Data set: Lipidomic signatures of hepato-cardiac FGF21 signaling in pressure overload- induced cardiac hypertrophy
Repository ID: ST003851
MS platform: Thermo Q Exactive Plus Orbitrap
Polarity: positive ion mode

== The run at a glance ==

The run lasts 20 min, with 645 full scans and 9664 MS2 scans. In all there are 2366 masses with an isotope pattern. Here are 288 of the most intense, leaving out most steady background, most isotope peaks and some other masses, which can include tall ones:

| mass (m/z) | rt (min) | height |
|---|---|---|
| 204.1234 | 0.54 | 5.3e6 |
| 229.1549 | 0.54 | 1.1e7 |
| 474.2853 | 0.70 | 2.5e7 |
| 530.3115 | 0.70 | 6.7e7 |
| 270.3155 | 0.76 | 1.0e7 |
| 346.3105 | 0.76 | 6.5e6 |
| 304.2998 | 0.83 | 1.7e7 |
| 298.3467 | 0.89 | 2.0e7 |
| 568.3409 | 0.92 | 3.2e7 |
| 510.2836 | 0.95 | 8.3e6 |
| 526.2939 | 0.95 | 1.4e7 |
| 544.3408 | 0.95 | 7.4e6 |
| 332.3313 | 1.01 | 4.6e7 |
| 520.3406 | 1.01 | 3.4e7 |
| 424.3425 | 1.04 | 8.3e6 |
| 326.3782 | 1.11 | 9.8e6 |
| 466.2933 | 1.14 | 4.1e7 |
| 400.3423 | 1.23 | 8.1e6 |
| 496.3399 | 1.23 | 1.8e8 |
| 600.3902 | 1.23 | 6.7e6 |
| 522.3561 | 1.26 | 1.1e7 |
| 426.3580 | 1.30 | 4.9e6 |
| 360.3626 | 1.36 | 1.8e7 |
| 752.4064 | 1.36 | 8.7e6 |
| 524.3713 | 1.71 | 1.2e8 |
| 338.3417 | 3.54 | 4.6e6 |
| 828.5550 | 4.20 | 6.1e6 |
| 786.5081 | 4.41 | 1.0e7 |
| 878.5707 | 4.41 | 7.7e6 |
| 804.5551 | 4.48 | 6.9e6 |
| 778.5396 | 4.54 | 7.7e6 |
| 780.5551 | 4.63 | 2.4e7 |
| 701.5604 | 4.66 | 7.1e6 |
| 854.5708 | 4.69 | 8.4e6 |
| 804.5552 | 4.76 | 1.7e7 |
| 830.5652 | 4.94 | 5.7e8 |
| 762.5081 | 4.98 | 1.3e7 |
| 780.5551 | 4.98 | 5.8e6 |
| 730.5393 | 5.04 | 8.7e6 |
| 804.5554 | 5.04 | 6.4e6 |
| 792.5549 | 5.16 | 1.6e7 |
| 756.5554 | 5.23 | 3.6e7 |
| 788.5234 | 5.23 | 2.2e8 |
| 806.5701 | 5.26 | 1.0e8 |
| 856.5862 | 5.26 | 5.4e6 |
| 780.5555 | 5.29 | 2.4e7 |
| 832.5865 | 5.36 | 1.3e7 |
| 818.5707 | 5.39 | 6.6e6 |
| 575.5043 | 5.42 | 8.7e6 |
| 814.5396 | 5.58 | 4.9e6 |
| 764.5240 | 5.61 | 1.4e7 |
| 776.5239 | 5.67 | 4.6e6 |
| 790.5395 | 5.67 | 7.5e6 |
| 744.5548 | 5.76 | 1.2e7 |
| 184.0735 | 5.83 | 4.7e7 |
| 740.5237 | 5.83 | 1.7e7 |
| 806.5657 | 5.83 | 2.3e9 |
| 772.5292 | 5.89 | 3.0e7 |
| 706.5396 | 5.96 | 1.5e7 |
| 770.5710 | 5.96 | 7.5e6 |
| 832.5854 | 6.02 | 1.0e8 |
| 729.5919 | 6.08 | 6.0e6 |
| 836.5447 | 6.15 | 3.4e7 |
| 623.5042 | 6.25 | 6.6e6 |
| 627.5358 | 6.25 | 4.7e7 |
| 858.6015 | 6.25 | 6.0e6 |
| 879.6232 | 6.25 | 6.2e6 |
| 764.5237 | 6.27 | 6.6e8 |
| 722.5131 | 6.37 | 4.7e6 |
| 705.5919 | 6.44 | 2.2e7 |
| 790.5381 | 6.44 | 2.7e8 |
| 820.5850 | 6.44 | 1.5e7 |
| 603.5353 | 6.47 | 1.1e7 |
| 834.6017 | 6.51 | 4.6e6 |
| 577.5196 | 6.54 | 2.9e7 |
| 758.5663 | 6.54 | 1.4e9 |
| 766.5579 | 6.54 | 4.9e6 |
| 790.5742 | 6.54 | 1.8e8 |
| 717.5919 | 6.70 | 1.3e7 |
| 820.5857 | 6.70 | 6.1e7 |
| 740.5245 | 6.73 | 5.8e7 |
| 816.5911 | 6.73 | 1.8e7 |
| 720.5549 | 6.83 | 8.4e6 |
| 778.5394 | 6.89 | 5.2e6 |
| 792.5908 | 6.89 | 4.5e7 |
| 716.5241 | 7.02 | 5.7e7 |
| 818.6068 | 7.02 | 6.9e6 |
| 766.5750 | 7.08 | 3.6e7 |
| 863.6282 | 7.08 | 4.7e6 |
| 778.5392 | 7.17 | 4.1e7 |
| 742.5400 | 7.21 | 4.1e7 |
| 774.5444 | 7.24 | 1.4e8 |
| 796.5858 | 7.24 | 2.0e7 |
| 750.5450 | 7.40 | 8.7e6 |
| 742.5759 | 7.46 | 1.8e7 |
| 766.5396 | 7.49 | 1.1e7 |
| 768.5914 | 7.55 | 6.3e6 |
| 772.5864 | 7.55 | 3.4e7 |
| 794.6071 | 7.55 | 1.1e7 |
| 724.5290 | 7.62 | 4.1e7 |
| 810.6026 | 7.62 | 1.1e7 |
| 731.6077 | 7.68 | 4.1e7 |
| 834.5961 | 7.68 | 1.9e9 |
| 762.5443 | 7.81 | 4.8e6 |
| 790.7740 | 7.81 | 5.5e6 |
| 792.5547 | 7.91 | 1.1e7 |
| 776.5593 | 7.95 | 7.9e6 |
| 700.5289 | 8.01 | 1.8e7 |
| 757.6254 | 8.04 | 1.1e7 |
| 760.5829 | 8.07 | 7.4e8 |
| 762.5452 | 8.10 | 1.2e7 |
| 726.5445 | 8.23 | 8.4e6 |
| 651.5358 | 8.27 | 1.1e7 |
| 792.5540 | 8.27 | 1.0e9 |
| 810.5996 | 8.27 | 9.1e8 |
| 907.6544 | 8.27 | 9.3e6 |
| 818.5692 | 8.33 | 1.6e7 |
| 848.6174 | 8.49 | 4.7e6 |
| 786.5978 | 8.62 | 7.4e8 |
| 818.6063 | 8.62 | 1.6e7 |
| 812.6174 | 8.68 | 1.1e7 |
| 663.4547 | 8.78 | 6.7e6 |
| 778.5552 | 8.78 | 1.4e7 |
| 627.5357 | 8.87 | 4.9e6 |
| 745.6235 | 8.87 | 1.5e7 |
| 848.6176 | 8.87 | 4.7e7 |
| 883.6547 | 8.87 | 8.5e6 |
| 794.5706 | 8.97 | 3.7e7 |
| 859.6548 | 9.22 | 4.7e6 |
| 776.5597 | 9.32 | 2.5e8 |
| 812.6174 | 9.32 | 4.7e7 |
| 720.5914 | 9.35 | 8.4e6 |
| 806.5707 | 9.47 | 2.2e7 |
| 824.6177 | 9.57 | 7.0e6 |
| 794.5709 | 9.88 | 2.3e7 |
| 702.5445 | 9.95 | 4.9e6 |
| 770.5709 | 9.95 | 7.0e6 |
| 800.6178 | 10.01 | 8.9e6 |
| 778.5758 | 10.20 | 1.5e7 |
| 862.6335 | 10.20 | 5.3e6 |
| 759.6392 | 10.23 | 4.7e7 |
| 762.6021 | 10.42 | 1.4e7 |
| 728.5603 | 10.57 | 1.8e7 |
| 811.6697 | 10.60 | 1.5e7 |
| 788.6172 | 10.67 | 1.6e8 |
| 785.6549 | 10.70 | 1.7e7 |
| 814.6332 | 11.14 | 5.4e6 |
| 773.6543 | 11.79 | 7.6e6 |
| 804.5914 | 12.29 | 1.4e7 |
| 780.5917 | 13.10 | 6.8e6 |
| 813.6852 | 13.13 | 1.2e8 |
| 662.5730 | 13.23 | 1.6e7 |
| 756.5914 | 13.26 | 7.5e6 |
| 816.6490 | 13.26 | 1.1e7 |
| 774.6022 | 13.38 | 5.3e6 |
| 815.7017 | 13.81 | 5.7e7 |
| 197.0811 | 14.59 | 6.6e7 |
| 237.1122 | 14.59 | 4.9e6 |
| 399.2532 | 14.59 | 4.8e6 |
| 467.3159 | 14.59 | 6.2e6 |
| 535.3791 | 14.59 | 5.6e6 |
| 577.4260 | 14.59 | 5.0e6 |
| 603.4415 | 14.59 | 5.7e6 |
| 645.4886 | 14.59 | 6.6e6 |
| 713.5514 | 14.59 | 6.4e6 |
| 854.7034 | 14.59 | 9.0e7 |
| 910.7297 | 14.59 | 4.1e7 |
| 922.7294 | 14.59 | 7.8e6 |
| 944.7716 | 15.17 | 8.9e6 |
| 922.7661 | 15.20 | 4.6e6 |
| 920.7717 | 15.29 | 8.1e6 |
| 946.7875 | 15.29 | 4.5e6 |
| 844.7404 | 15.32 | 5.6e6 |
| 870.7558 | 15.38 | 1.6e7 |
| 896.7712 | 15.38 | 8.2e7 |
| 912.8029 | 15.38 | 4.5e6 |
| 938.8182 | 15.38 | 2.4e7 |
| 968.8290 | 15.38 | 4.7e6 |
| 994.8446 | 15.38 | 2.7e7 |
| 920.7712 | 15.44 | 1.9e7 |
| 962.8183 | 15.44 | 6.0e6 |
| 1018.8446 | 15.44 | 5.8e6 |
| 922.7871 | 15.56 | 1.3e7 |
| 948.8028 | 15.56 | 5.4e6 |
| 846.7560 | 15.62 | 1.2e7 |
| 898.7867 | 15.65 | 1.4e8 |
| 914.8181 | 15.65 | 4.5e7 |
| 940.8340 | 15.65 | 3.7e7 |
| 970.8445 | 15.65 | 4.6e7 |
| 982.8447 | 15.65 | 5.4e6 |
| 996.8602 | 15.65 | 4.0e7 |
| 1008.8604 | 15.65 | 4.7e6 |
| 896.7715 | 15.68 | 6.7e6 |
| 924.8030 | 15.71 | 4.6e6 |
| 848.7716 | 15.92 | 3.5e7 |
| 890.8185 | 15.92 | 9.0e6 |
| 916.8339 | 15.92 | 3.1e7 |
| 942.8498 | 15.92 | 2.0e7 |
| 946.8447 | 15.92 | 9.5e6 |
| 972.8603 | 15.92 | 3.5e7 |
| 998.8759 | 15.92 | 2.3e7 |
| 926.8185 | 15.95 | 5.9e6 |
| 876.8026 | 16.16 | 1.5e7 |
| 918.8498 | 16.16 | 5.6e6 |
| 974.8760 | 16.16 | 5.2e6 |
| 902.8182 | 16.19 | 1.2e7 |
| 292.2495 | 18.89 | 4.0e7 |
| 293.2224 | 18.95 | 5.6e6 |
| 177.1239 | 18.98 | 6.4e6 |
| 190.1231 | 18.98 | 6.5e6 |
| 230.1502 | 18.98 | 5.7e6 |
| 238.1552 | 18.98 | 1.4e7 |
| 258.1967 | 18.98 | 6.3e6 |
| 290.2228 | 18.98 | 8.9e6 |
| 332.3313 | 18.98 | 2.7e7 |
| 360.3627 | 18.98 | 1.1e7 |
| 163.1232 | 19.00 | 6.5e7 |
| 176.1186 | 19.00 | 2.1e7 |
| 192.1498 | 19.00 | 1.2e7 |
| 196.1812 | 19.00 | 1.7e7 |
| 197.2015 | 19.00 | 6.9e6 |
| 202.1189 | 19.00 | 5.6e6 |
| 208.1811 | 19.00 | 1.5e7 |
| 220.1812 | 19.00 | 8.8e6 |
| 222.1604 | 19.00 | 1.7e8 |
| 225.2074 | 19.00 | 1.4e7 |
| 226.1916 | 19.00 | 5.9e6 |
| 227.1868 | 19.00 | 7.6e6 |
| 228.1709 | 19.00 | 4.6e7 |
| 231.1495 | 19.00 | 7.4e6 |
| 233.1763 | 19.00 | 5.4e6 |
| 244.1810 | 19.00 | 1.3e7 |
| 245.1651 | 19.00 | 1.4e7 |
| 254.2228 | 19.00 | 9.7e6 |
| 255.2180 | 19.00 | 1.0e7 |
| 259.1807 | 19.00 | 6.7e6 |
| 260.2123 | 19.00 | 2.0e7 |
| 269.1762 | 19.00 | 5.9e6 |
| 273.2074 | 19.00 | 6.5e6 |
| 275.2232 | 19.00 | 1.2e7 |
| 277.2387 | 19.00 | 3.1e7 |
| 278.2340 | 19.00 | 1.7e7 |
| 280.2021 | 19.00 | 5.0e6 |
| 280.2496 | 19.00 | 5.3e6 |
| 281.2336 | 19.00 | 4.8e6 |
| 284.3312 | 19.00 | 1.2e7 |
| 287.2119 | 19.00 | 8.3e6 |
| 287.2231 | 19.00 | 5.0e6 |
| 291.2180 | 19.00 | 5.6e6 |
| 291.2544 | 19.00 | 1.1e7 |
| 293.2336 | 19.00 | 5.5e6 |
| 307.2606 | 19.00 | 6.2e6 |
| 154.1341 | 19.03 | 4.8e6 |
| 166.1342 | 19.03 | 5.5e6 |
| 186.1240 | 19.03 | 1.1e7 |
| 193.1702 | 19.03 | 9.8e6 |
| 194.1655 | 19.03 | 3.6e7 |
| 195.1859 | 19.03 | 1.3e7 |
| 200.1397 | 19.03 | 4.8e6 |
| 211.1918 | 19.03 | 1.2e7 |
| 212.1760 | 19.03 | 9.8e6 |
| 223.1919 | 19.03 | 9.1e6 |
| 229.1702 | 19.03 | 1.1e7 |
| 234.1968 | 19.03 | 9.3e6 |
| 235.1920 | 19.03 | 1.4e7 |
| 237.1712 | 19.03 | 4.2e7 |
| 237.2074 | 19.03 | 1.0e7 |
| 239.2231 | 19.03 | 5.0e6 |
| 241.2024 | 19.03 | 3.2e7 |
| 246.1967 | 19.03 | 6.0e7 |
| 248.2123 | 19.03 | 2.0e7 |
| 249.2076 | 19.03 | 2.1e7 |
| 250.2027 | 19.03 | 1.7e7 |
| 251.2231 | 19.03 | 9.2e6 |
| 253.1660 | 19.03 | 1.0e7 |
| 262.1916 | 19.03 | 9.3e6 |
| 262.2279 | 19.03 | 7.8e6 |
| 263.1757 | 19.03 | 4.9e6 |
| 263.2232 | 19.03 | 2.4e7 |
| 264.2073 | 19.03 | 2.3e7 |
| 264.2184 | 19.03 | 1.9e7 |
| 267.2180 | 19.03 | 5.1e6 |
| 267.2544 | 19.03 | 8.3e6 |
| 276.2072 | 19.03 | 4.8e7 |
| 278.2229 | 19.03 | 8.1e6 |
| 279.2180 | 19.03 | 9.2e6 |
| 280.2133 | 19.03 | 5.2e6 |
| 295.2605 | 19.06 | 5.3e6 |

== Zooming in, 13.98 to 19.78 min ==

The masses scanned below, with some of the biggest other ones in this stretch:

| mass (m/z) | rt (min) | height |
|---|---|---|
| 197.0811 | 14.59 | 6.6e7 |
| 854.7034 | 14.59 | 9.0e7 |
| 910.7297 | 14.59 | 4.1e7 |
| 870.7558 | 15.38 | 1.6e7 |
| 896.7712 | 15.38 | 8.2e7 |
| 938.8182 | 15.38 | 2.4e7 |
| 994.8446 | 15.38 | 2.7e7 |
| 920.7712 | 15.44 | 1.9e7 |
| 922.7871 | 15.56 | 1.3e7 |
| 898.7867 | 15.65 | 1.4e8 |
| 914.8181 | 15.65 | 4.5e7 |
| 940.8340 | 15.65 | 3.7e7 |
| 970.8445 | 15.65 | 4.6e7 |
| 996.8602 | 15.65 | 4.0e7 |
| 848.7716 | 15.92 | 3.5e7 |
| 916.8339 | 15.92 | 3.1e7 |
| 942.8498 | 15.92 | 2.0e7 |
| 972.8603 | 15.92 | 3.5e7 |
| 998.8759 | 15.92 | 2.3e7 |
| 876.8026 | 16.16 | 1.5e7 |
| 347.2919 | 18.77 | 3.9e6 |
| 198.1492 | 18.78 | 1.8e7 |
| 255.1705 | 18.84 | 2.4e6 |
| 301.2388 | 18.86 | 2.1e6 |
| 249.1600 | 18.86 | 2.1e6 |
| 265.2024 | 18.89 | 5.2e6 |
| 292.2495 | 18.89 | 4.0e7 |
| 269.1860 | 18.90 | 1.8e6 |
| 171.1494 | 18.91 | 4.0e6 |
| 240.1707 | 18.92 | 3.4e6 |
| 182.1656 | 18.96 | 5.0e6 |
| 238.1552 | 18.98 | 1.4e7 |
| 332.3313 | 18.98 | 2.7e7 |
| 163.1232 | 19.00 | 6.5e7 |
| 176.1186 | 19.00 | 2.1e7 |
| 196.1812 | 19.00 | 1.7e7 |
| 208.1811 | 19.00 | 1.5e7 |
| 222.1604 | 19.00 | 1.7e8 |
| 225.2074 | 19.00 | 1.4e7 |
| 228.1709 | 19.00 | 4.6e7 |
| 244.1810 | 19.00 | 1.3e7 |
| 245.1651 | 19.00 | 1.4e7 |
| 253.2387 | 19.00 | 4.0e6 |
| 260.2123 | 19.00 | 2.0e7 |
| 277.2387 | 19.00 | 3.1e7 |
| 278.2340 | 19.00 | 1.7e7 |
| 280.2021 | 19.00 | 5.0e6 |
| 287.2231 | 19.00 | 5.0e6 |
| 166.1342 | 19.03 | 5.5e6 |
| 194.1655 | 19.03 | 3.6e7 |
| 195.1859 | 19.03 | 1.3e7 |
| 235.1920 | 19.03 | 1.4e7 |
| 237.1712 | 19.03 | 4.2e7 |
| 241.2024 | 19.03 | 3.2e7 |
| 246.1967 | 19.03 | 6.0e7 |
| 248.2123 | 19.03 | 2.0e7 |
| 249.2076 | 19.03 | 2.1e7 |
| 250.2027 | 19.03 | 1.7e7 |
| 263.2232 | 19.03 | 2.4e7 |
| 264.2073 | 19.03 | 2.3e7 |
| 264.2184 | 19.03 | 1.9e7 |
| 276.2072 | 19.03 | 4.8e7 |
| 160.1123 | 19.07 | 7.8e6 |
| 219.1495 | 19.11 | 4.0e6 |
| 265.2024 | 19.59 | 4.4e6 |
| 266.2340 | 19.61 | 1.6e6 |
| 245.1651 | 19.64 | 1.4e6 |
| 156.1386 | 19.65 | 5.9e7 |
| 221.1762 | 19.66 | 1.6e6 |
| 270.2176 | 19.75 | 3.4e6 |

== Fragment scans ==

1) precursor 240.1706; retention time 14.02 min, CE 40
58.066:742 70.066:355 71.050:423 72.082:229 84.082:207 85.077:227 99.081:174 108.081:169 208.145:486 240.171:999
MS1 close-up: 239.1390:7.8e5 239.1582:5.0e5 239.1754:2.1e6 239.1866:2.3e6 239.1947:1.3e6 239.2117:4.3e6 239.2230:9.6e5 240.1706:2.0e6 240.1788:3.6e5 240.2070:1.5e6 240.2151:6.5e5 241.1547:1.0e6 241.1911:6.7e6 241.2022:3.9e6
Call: Tentative composition C12H22N3O2+. Another ion of the same compound would help confirm this. The spectrum may be mixed.
Peak formulas, by exact mass:
58.066: C3H8N+ (loss of C9H14N2O2)
70.066: C4H8N+ (loss of C8H14N2O2)
71.050: C4H7O+ (loss of C8H15N3O)
72.082: C4H10N+ (loss of C8H12N2O2)
84.082: C5H10N+ (loss of C7H12N2O2)
85.077: C4H9N2+ (loss of C8H13NO2)
99.081: C6H11O+ (loss of C6H11N3O)
108.081: C7H10N+ (loss of C5H12N2O2)
208.145: C11H18N3O+ (loss of CH4O)
240.171: C12H22N3O2+ (precursor)

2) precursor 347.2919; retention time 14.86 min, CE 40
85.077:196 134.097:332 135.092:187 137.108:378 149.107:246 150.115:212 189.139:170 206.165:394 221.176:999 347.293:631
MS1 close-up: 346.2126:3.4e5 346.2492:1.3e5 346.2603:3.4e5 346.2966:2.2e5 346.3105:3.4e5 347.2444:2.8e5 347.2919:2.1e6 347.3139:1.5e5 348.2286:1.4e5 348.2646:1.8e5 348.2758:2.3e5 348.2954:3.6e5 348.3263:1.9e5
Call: Small ions: 137.108 C8H13N2+, 85.077 C4H9N2+.

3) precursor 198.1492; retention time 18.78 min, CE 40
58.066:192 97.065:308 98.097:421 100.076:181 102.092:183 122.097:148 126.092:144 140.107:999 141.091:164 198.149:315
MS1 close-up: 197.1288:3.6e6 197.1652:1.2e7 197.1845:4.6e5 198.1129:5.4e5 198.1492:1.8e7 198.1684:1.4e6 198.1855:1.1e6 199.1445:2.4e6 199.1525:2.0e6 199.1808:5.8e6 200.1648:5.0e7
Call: C11H20NO2+; most likely C11H19NO2 as [M+H]+. No structure assigned.
Peak formulas, by exact mass:
58.066: C3H8N+ (loss of C8H12O2)
97.065: C6H9O+ (loss of C5H11NO)
98.097: C6H12N+ (loss of C5H8O2)
100.076: C5H10NO+ (loss of C6H10O)
102.092: C5H12NO+ (loss of C6H8O)
126.092: C7H12NO+ (loss of C4H8O)
140.107: C8H14NO+ (loss of C3H6O)
141.091: C8H13O2+ (loss of C3H7N)
198.149: C11H20NO2+ (precursor)

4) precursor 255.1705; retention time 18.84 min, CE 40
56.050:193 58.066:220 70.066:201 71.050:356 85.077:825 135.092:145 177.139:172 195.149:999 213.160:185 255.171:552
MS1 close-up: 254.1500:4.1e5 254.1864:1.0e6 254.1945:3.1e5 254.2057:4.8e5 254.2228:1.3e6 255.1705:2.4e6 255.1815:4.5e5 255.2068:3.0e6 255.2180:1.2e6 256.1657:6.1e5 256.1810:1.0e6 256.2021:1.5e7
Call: Precursor loses C2H4O2 to 195.149. Small ions: 85.077 C4H9N2+, 71.050 C4H7O+, 70.066 C4H8N+. Commonly read as 70.066 (proline immonium), though other structures fit. The spectrum may be mixed.

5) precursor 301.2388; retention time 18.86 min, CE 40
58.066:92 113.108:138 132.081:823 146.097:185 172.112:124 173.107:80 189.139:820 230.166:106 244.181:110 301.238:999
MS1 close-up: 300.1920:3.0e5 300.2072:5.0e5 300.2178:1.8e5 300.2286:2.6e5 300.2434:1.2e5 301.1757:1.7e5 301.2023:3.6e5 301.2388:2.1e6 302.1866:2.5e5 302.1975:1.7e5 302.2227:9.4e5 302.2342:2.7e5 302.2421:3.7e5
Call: Small ions: 132.081 C9H10N+, 113.108 C6H13N2+.

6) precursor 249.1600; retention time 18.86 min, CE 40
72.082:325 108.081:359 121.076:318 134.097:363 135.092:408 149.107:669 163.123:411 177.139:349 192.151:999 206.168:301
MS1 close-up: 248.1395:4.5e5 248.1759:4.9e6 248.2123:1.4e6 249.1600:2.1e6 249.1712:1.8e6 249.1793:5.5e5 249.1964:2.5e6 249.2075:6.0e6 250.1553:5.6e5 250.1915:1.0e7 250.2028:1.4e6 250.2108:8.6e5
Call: Small ions: 121.076 C7H9N2+, 108.081 C7H10N+, 72.082 C4H10N+. The spectrum may be mixed.

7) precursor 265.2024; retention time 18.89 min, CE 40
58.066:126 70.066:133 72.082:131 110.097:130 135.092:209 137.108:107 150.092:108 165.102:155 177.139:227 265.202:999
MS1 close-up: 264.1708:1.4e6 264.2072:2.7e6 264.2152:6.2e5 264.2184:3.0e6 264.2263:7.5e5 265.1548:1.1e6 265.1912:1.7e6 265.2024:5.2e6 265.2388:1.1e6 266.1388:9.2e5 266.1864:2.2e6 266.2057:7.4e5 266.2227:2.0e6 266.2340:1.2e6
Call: Small ions: 137.108 C8H13N2+, 110.097 C7H12N+, 72.082 C4H10N+, 70.066 C4H8N+. Commonly read as 70.066 (proline immonium), though other structures fit. The spectrum may be mixed.

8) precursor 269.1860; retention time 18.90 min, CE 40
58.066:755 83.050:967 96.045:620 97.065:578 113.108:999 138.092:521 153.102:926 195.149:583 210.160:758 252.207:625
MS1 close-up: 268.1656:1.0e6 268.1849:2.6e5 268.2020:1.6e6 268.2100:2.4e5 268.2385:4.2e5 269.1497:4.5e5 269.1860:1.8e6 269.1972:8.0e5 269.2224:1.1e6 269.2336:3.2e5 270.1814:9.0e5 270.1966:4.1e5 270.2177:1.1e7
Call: Small ions: 113.108 C6H13N2+, 97.065 C6H9O+, 96.045 C5H6NO+, 83.050 C5H7O+. The spectrum may be mixed.

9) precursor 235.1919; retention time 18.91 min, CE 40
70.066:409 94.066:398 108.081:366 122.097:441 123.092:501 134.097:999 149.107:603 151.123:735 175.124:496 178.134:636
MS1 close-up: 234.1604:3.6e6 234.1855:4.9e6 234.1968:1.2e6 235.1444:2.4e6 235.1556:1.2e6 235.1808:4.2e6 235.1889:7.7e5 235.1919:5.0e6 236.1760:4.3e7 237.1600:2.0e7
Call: Small ions: 123.092 C7H11N2+, 108.081 C7H10N+, 94.066 C6H8N+, 70.066 C4H8N+. Commonly read as 70.066 (proline immonium), though other structures fit. The spectrum may be mixed.

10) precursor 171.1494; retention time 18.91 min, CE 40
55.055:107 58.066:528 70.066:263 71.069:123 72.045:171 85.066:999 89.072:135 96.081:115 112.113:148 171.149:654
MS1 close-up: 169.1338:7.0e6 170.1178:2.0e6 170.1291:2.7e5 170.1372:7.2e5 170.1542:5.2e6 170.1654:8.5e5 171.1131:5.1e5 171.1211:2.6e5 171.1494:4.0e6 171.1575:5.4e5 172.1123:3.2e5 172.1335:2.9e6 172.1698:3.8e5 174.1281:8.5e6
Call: C9H19N2O+; most likely C9H18N2O as [M+H]+. No structure assigned.
Peak formulas, by exact mass:
55.055: C4H7+ (loss of C5H12N2O)
58.066: C3H8N+ (loss of C6H11NO)
70.066: C4H8N+ (loss of C5H11NO)
72.045: C3H6NO+ (loss of C6H13N)
85.066: C5H9O+ (loss of C4H10N2)
89.072: C3H9N2O+ (loss of C6H10)
96.081: C6H10N+ (loss of C3H9NO)
112.113: C7H14N+ (loss of C2H5NO)
171.149: C9H19N2O+ (precursor)

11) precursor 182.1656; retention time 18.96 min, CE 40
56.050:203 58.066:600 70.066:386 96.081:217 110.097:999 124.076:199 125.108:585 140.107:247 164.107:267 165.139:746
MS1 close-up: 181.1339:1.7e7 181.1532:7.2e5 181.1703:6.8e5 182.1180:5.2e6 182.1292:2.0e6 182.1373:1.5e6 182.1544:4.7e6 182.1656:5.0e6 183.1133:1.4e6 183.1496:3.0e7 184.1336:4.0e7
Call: C10H20N3+; most likely C10H19N3 as [M+H]+. No structure assigned. The spectrum may be mixed.
Peak formulas, by exact mass:
56.050: C3H6N+ (loss of C7H14N2)
58.066: C3H8N+ (loss of C7H12N2)
70.066: C4H8N+ (loss of C6H12N2)
96.081: C6H10N+ (loss of C4H10N2)
110.097: C7H12N+ (loss of C3H8N2)
125.108: C7H13N2+ (loss of C3H7N)
165.139: C10H17N2+ (loss of NH3)

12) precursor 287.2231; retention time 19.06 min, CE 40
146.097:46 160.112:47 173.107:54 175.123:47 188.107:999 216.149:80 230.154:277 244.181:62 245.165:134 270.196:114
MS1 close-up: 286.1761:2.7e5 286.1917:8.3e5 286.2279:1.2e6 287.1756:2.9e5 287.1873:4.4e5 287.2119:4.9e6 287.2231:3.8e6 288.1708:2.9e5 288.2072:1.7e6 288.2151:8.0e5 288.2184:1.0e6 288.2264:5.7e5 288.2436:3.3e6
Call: No confident match or formula. The spectrum may be mixed.

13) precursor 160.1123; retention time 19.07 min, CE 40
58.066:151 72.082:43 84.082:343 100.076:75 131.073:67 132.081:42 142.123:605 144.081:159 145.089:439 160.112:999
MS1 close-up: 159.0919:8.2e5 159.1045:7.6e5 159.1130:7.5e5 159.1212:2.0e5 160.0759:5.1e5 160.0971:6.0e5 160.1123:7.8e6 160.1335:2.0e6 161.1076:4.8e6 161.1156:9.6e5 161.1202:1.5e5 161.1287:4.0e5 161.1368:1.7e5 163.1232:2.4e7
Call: C11H14N+; most likely C11H13N as [M+H]+. No structure assigned.
Peak formulas, by exact mass:
58.066: C3H8N+ (loss of C8H6)
72.082: C4H10N+ (loss of C7H4)
84.082: C5H10N+ (loss of C6H4)
131.073: C9H9N+•
132.081: C9H10N+ (loss of C2H4)
144.081: C10H10N+ (loss of CH4)
145.089: C10H11N+•
160.112: C11H14N+ (precursor)

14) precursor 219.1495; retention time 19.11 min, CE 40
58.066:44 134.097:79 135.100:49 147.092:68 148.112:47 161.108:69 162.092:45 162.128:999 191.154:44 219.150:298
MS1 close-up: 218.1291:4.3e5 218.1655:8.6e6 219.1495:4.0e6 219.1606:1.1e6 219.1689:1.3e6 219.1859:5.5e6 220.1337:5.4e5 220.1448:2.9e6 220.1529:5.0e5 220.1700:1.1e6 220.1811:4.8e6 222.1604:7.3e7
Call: C13H19N2O+; most likely C13H18N2O as [M+H]+. No structure assigned. The spectrum may be mixed.
Peak formulas, by exact mass:
58.066: C3H8N+ (loss of C10H11NO)
147.092: C9H11N2+ (loss of C4H8O)
148.112: C10H14N+ (loss of C3H5NO)
161.108: C10H13N2+ (loss of C3H6O)
162.092: C10H12NO+ (loss of C3H7N)
162.128: C11H16N+ (loss of C2H3NO)
191.154: C12H19N2+ (loss of CO)
219.150: C13H19N2O+ (precursor)

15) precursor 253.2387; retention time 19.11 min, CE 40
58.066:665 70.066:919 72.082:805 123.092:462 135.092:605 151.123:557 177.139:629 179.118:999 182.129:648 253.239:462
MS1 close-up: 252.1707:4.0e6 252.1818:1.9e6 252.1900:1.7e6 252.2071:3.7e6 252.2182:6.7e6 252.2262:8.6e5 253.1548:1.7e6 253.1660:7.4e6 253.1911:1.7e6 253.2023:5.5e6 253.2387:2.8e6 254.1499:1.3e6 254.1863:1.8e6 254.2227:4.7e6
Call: Small ions: 123.092 C7H11N2+, 72.082 C4H10N+, 70.066 C4H8N+. Commonly read as 70.066 (proline immonium), though other structures fit. The spectrum may be mixed.

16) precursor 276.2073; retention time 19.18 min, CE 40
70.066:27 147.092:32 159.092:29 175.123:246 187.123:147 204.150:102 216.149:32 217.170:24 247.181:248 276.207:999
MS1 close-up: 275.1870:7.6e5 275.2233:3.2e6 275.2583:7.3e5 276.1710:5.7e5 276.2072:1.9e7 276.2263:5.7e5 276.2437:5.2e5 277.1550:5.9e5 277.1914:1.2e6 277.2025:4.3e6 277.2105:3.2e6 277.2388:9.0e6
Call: Small ions: 70.066 C4H8N+.

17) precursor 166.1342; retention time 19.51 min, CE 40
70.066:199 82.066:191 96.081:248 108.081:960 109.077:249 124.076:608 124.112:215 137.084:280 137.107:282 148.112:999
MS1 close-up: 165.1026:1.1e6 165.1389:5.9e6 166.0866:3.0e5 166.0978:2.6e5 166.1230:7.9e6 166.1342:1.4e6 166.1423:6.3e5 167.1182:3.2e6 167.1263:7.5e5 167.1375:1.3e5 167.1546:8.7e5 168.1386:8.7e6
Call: C9H16N3+; most likely C9H15N3 as [M+H]+. No structure assigned. The spectrum may be mixed.
Peak formulas, by exact mass:
70.066: C4H8N+ (loss of C5H8N2)
82.066: C5H8N+ (loss of C4H8N2)
96.081: C6H10N+ (loss of C3H6N2)
108.081: C7H10N+ (loss of C2H6N2)
109.077: C6H9N2+ (loss of C3H7N)
124.112: C8H14N+ (loss of CH2N2)
137.107: C8H13N2+ (loss of CH3N)

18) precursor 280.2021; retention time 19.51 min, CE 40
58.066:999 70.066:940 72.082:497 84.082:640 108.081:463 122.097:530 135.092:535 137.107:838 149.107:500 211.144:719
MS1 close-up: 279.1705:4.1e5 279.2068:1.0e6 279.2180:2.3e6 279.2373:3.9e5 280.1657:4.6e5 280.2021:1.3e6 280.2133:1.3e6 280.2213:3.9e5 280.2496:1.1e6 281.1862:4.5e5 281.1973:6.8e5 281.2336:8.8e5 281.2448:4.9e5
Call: Small ions: 108.081 C7H10N+, 84.082 C5H10N+, 72.082 C4H10N+, 70.066 C4H8N+. Commonly read as 84.082 (lysine or pipecolate immonium), 70.066 (proline immonium), though other structures fit. The spectrum may be mixed.

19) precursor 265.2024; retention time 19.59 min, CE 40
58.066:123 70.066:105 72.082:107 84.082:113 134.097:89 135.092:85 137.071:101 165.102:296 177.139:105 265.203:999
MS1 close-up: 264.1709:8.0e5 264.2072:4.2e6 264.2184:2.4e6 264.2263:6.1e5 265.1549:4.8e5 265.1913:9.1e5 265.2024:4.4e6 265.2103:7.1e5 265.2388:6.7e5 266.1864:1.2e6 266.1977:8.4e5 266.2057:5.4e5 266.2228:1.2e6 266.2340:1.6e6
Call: Small ions: 84.082 C5H10N+, 72.082 C4H10N+, 70.066 C4H8N+. Commonly read as 84.082 (lysine or pipecolate immonium), 70.066 (proline immonium), though other structures fit.

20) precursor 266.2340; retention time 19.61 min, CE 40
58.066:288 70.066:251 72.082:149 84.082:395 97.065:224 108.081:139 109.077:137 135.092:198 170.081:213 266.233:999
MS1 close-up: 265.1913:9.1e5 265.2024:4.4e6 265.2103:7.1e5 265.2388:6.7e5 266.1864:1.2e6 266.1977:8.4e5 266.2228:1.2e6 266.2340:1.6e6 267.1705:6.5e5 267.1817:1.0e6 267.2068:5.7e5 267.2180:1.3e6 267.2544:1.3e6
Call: Small ions: 109.077 C6H9N2+. The spectrum may be mixed.

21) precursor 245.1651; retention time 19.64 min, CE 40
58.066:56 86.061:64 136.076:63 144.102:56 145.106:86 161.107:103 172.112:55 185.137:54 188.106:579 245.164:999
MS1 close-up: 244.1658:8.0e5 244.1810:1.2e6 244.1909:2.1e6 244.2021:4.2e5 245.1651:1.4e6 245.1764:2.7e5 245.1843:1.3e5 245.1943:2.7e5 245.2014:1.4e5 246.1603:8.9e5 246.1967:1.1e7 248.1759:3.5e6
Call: Small ions: 86.061 C4H8NO+.

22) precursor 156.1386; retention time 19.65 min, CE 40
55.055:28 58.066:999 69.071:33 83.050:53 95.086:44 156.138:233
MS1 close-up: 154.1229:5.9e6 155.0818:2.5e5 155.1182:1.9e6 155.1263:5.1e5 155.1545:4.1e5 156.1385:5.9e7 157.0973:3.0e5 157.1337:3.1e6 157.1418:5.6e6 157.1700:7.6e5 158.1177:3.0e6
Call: Likely Triacetonamine, CC1(C)CC(=O)CC(C)(C)N1 (C9H17NO, [M+H]+).
Ranked candidates for C9H17NO [M+H]+:
85% Triacetonamine, CC1(C)CC(=O)CC(C)(C)N1
15% other
Peak formulas, by exact mass:
58.066: C3H8N+ (loss of C6H10O)
83.050: C5H7O+ (loss of C4H11N)
95.086: C7H11+ (loss of C2H7NO)
156.138: C9H18NO+ (precursor)

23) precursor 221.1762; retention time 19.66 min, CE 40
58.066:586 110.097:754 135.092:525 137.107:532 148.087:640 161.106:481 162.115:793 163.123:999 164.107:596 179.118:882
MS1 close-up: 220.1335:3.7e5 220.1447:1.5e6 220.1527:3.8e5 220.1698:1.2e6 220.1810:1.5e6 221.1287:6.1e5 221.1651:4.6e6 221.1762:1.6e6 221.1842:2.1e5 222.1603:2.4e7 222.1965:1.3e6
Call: Ion formula C12H21N4+; adduct and structure open. Another ion of the same compound would help confirm this. The spectrum may be mixed.
Peak formulas, by exact mass:
58.066: C3H8N+ (loss of C9H13N3)
110.097: C7H12N+ (loss of C5H9N3)
137.107: C8H13N2+ (loss of C4H8N2)
162.115: C10H14N2+•
164.107: C8H12N4+•

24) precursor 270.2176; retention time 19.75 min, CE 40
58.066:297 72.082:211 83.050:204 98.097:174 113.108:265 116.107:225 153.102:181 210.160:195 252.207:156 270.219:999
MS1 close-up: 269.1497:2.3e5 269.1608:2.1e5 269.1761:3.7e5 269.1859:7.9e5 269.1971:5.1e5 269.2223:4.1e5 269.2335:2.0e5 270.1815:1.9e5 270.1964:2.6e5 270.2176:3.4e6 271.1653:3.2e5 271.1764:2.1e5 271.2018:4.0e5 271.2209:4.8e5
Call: Precursor loses H2O to 252.207. Small ions: 116.107 C6H14NO+, 113.108 C6H13N2+, 98.097 C6H12N+, 83.050 C5H7O+, 72.082 C4H10N+.

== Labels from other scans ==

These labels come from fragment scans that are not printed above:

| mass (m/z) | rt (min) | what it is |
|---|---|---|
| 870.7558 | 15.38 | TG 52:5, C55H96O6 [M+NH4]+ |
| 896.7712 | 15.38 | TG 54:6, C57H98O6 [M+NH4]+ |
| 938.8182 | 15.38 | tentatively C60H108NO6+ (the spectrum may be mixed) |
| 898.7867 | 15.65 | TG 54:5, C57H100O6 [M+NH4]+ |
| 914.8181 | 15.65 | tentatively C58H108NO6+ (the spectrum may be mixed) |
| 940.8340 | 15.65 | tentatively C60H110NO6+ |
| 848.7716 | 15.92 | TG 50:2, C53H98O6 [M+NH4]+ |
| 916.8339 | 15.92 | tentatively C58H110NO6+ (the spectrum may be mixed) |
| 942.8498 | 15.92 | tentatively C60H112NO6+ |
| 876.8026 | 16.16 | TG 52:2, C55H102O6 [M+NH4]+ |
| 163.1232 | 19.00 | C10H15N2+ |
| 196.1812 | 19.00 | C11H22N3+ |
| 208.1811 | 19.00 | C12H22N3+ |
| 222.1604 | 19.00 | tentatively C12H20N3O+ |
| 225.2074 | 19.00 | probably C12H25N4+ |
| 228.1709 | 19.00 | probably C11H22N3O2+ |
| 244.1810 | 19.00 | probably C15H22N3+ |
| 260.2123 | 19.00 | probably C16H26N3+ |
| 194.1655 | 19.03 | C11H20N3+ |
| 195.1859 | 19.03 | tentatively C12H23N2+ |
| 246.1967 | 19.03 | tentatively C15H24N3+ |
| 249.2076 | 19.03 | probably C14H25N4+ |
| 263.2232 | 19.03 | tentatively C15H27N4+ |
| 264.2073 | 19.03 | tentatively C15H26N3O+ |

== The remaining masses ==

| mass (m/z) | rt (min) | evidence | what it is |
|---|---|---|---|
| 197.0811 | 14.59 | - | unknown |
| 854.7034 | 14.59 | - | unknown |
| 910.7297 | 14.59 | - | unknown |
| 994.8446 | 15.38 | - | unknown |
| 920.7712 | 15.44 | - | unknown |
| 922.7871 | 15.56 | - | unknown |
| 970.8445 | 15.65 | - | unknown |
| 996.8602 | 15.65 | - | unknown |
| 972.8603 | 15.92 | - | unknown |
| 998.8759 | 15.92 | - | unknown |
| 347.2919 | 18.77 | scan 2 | unknown |
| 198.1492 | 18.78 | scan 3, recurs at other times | probably C11H19NO2 [M+H]+ (perhaps background, or a peak's tail) |
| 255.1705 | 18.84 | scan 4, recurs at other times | unknown (perhaps background, or a peak's tail) |
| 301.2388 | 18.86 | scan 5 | unknown |
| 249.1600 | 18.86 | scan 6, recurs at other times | unknown (perhaps background, or a peak's tail) |
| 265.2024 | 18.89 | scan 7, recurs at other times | unknown (perhaps background, or a peak's tail) |
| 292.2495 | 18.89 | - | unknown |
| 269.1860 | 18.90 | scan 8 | unknown |
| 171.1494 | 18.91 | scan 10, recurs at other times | probably C9H18N2O [M+H]+ (perhaps background, or a peak's tail) |
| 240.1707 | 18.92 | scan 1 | tentatively C12H22N3O2+ (the spectrum may be mixed) |
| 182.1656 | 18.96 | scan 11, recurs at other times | probably C10H19N3 [M+H]+ (the spectrum may be mixed) (perhaps background, or a peak's tail) |
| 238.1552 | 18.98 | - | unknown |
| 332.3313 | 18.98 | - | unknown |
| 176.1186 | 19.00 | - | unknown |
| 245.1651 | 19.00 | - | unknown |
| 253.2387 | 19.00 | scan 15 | unknown |
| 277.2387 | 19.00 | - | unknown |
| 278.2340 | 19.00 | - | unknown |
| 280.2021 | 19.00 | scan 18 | unknown |
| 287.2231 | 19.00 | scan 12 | unknown |
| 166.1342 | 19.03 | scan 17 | probably C9H15N3 [M+H]+ (the spectrum may be mixed) |
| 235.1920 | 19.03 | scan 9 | unknown |
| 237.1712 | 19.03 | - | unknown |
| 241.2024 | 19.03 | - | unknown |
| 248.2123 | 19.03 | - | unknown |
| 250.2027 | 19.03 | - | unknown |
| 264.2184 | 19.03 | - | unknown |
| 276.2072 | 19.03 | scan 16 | unknown |
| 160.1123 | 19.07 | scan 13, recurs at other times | probably C11H13N [M+H]+ (perhaps background, or a peak's tail) |
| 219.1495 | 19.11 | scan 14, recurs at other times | probably C13H18N2O [M+H]+ (the spectrum may be mixed) (perhaps background, or a peak's tail) |
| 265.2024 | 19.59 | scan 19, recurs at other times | unknown (perhaps background, or a peak's tail) |
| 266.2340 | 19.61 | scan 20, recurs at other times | unknown (perhaps background, or a peak's tail) |
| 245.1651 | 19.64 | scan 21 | unknown |
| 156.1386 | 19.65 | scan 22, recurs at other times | likely Triacetonamine, C9H17NO [M+H]+, usually a lab contaminant (perhaps background, or a peak's tail) |
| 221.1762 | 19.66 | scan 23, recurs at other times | probably C12H21N4+ (the spectrum may be mixed) (perhaps background, or a peak's tail) |
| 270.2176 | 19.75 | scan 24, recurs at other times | unknown (perhaps background, or a peak's tail) |